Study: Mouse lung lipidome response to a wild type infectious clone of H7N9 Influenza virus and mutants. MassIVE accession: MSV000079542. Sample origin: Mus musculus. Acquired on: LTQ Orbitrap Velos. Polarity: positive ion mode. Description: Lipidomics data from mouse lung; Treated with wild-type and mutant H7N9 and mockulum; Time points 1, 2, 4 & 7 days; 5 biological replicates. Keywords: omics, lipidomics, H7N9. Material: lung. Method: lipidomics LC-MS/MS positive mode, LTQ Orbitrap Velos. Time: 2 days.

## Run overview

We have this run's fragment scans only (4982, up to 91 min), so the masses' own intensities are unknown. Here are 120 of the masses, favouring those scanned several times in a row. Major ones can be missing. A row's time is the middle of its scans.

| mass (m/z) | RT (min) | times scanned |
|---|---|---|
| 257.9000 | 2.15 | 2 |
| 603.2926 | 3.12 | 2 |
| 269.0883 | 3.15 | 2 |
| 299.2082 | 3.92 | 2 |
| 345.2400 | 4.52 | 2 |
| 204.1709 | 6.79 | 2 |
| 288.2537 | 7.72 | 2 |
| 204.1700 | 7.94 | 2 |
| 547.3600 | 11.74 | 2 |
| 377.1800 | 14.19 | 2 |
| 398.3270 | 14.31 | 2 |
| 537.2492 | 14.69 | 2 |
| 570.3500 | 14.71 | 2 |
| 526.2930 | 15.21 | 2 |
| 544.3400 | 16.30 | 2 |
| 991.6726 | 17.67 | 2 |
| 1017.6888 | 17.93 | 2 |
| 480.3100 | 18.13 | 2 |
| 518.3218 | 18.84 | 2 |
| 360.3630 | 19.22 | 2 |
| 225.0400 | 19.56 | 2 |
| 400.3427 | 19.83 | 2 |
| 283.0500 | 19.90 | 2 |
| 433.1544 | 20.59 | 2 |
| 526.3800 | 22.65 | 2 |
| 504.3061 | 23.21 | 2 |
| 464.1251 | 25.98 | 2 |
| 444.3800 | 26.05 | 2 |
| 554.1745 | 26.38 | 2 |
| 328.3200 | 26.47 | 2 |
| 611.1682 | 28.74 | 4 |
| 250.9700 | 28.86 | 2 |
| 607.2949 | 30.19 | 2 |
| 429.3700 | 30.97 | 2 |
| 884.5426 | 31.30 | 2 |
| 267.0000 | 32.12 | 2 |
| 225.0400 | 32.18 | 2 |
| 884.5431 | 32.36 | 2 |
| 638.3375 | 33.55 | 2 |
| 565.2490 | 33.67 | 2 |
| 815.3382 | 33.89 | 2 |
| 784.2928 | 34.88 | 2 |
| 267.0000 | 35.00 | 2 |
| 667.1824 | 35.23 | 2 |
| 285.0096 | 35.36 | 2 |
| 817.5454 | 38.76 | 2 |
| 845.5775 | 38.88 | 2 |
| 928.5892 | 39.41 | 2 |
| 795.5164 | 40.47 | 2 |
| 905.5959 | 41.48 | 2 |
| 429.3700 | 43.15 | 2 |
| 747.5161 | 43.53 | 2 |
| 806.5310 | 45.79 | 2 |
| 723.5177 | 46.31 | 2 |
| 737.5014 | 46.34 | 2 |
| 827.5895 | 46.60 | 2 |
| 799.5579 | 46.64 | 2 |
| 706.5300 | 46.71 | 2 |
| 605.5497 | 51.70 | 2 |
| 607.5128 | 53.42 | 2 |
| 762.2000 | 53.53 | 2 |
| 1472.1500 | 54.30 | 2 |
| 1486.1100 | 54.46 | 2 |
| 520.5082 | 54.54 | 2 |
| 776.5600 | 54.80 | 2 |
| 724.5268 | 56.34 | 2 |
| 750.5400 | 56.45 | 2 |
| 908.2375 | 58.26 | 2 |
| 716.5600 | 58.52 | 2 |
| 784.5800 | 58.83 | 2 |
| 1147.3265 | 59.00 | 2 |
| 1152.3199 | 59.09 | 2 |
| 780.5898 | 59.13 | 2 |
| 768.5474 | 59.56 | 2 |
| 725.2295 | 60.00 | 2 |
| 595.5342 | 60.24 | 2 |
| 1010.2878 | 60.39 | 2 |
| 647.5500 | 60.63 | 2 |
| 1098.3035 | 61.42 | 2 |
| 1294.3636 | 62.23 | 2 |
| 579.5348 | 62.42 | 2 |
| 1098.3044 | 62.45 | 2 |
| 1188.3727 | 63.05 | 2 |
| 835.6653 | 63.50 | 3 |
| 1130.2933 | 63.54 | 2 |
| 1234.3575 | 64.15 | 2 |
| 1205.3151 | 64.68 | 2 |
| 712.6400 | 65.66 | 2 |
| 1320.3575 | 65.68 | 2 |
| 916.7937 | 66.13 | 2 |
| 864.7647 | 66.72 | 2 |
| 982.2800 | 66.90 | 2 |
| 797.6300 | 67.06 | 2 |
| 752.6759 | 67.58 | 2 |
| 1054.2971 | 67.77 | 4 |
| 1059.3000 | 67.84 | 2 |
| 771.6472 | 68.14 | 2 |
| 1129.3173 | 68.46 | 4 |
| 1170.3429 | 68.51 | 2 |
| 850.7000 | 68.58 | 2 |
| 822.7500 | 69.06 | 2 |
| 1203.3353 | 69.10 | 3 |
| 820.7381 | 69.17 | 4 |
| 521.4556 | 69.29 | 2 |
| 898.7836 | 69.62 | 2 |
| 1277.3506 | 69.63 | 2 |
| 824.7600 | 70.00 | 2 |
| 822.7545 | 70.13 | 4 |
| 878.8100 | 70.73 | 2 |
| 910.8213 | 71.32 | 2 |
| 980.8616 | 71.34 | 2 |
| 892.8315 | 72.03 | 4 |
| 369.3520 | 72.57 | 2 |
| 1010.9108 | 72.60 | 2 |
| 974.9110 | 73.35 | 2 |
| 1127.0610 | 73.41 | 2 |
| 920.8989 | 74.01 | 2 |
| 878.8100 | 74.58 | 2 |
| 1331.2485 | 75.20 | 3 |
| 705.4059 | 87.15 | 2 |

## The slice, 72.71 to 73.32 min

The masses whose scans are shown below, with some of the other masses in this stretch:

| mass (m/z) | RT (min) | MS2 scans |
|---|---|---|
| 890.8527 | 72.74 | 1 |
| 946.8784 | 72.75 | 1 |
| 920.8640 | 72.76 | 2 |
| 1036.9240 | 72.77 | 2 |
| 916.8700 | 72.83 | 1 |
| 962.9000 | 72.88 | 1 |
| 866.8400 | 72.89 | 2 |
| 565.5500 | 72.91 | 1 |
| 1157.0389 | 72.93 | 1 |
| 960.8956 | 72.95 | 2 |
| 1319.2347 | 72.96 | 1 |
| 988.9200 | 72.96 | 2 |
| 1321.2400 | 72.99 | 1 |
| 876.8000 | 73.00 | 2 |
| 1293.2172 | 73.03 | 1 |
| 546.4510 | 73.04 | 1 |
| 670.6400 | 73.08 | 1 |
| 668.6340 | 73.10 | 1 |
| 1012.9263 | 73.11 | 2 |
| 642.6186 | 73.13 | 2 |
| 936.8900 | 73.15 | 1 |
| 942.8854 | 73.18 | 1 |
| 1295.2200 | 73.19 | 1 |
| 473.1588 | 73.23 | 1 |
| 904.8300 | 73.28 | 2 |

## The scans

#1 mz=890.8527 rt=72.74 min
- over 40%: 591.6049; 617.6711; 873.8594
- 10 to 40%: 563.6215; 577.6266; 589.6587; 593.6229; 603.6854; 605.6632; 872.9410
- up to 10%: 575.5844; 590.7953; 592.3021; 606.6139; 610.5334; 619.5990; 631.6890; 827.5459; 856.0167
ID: Ion formula probably C57H112NO5+.

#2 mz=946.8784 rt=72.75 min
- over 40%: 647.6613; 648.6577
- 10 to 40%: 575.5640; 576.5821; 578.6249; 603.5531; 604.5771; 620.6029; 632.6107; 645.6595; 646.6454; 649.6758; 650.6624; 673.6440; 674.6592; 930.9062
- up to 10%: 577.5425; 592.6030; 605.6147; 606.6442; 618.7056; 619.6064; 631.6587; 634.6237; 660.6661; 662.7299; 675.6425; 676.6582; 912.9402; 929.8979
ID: Ion formula probably C60H116NO6+.

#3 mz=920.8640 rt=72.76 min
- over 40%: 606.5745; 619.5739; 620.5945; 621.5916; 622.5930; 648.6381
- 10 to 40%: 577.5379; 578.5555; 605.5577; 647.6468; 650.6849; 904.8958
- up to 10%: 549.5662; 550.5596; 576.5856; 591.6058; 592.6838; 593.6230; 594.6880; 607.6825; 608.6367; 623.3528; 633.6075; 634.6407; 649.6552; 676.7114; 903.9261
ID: Composition C58H114NO6+; not identified further.

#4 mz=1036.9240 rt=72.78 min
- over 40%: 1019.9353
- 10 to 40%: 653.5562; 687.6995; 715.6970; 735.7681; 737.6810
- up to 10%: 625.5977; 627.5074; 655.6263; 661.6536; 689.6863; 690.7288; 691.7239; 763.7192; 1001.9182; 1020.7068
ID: Ion formula probably C67H122NO6+. Much of the strong signal is not assigned to this ion.

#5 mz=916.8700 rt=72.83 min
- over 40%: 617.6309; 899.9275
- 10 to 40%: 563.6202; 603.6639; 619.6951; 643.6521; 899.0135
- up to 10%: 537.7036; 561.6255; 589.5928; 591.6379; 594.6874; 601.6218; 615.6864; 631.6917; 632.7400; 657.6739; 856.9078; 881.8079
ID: Ion formula probably C59H114NO5+. This scan alone may not settle the call.

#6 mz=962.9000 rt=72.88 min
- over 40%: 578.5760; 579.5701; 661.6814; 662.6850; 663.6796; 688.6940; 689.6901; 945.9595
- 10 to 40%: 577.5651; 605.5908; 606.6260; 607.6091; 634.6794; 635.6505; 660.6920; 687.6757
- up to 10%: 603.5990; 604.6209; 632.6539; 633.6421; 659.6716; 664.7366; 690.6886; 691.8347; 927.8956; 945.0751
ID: Ion formula probably C61H118NO6+. What was isolated is the M+2 isotope of that ion.

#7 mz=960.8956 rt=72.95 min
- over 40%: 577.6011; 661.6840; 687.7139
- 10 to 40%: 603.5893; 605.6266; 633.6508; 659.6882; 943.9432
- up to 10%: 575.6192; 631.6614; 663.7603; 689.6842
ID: C61H118NO6+; most likely C61H114O6 as [M+NH4]+. No structure assigned.

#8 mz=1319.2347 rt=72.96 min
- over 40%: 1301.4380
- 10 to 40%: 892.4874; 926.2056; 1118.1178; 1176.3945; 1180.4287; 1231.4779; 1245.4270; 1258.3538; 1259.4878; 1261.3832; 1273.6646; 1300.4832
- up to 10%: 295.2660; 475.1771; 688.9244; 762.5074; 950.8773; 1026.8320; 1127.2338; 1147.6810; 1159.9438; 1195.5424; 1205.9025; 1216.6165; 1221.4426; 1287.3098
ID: Ion formula probably C90H160NO4+. Another ion of the same compound would help confirm this. Much of the strong signal is not assigned to this ion.

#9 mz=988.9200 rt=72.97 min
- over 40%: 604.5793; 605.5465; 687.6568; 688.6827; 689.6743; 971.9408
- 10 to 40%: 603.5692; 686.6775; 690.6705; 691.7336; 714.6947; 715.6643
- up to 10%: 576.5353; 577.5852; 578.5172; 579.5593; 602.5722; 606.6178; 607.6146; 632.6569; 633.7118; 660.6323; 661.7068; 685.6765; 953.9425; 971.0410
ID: Ion formula probably C63H120NO6+. What was isolated is the M+2 isotope of that ion.

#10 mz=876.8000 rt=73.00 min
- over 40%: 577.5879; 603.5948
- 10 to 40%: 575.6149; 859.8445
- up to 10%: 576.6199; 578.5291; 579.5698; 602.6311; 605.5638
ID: Composition C55H106NO6+; not identified further. This scan alone may not settle the call.

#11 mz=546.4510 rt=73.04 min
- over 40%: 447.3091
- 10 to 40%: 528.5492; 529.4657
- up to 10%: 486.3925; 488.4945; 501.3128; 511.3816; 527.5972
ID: Ion formula probably C34H60NO4+. This scan alone may not settle the call. Much of the strong signal is not assigned to this ion.

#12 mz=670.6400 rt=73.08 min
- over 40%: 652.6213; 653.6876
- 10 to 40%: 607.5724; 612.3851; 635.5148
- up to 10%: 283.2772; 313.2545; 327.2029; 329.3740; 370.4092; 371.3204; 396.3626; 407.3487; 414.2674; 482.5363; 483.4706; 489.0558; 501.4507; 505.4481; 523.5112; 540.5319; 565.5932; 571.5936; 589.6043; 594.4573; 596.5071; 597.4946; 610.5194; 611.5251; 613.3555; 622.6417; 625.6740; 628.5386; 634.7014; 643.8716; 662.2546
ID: Ion formula probably C45H82NO2+. What was isolated is the M+2 isotope of that ion.

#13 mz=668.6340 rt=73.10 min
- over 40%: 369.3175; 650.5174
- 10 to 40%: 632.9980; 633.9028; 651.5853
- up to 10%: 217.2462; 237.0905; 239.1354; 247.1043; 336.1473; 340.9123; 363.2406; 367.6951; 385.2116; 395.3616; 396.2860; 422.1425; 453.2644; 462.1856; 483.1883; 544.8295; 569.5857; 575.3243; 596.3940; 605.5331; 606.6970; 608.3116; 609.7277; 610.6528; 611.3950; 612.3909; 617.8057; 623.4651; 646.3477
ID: Ion formula probably C45H82NO2+.
Chance of each structure for C45H78O2 [M+NH4]+:
  8% CCCCCC=CCC=CCCCCCCCC(=O)OC1CCC2(C)C(CCC3C2CCC2(C)C(C(C)CCCC(C)C)CCC32)C1
  4% CCCCCCCCCC=CCCCCCC(=O)OC1CCC2(C)C(=CCC3C2CCC2(C)C(C(C)CCC(C)C(C)C)CCC32)C1
  88% other
Peaks:
  369.3175 = C26H41O+

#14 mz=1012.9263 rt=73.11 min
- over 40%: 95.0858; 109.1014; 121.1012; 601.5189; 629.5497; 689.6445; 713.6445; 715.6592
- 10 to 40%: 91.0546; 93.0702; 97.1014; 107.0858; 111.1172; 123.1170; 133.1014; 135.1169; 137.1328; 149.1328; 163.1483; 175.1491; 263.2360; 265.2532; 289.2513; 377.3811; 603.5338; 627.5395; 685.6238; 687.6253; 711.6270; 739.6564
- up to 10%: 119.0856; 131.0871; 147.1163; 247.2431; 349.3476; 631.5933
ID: Level 3: TG 62:4 | C65H118O6 | [M+NH4]+.
Peaks:
  91.0546 = C7H7+
  93.0702 = C7H9+
  95.0858 = C7H11+
  97.1014 = C7H13+
  107.0858 = C8H11+
  109.1014 = C8H13+
  111.1172 = C8H15+
  119.0856 = C9H11+
  121.1012 = C9H13+
  123.1170 = C9H15+
  133.1014 = C10H13+
  135.1169 = C10H15+
  137.1328 = C10H17+
  147.1163 = C11H15+
  149.1328 = C11H17+
  163.1483 = C12H19+
  175.1491 = C13H19+
  247.2431 = C18H31+
  263.2360 = C18H31O+
  265.2532 = C18H33O+
  349.3476 = C24H45O+
  601.5189 = C39H69O4+
  603.5338 = C39H71O4+
  629.5497 = C41H73O4+
  689.6445 = C45H85O4+
  711.6270 = C47H83O4+
  713.6445 = C47H85O4+
  715.6592 = C47H87O4+

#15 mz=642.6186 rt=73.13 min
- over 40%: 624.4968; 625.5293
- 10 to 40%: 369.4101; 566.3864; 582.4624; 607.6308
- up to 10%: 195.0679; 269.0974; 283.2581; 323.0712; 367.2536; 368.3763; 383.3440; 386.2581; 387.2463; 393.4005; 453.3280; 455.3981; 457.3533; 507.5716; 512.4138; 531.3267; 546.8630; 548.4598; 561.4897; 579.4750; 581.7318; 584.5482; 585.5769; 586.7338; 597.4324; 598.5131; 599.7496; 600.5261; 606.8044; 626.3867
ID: Ion formula probably C43H80NO2+.

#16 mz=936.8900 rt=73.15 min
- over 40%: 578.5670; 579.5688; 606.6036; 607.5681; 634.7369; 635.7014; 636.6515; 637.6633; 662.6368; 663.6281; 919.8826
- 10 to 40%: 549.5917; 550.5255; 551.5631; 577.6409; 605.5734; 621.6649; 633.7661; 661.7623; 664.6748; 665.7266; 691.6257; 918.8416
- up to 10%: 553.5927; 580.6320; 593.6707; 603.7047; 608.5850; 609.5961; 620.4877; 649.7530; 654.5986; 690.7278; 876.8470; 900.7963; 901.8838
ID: The ion is best explained as C59H118NO6+.
Peaks:
  553.5927 = C37H77O2+
  579.5688 = C38H75O3+
  607.5681 = C39H75O4+
  661.7623 = C47H97+
  663.6281 = C43H83O4+

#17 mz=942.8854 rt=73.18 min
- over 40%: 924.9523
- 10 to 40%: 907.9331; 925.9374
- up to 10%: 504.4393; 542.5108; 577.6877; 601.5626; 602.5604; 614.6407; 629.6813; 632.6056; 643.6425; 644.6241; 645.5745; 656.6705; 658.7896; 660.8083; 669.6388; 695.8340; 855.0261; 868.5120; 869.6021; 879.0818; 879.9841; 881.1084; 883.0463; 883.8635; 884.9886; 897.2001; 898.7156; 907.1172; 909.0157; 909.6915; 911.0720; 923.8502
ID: Ion formula probably C61H116NO5+. Another ion of the same compound would help confirm this.

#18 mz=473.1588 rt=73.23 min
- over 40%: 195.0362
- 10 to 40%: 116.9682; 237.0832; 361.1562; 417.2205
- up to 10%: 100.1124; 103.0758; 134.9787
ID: Small ions: 103.0758 C5H11O2+, 100.1124 C6H14N+.

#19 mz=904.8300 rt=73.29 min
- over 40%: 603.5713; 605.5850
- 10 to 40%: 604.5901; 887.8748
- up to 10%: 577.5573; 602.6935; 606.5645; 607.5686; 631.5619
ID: Ion formula probably C57H110NO6+.
Peaks:
  577.5573 = C38H73O3+
  603.5713 = C40H75O3+
  605.5850 = C40H77O3+
  607.5686 = C39H75O4+

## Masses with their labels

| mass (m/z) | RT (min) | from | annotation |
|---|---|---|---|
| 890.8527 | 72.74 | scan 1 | tentatively C57H112NO5+ |
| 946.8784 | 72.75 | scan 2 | tentatively C60H116NO6+ |
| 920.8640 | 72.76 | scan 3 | probably C58H114NO6+ |
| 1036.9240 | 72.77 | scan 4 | tentatively C67H122NO6+ (the spectrum may be mixed) |
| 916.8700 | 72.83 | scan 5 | tentatively C59H114NO5+ |
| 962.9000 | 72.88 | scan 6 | perhaps an isotope peak of C61H118NO6+ |
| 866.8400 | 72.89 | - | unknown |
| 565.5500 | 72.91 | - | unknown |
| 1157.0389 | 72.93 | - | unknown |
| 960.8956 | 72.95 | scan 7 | probably C61H114O6 [M+NH4]+ |
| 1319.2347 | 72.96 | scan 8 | tentatively C90H160NO4+ (the spectrum may be mixed) |
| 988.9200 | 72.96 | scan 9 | perhaps an isotope peak of C63H120NO6+ |
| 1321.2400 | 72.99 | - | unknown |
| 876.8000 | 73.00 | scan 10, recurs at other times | probably C55H106NO6+ (perhaps background, or a peak's tail) |
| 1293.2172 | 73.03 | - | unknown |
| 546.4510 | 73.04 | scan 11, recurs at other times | tentatively C34H60NO4+ (the spectrum may be mixed) (perhaps background, or a peak's tail) |
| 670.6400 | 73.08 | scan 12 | perhaps an isotope peak of C45H82NO2+ |
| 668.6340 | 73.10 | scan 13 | tentatively C45H82NO2+ |
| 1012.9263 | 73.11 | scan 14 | TG 62:4, C65H118O6 [M+NH4]+ |
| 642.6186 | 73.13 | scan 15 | tentatively C43H80NO2+ |
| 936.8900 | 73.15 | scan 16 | C59H118NO6+ |
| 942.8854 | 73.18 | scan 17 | tentatively C61H116NO5+ |
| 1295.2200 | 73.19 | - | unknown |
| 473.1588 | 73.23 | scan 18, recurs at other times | unknown (perhaps background, or a peak's tail) |
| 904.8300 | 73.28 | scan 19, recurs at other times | tentatively C57H110NO6+ (perhaps background, or a peak's tail) |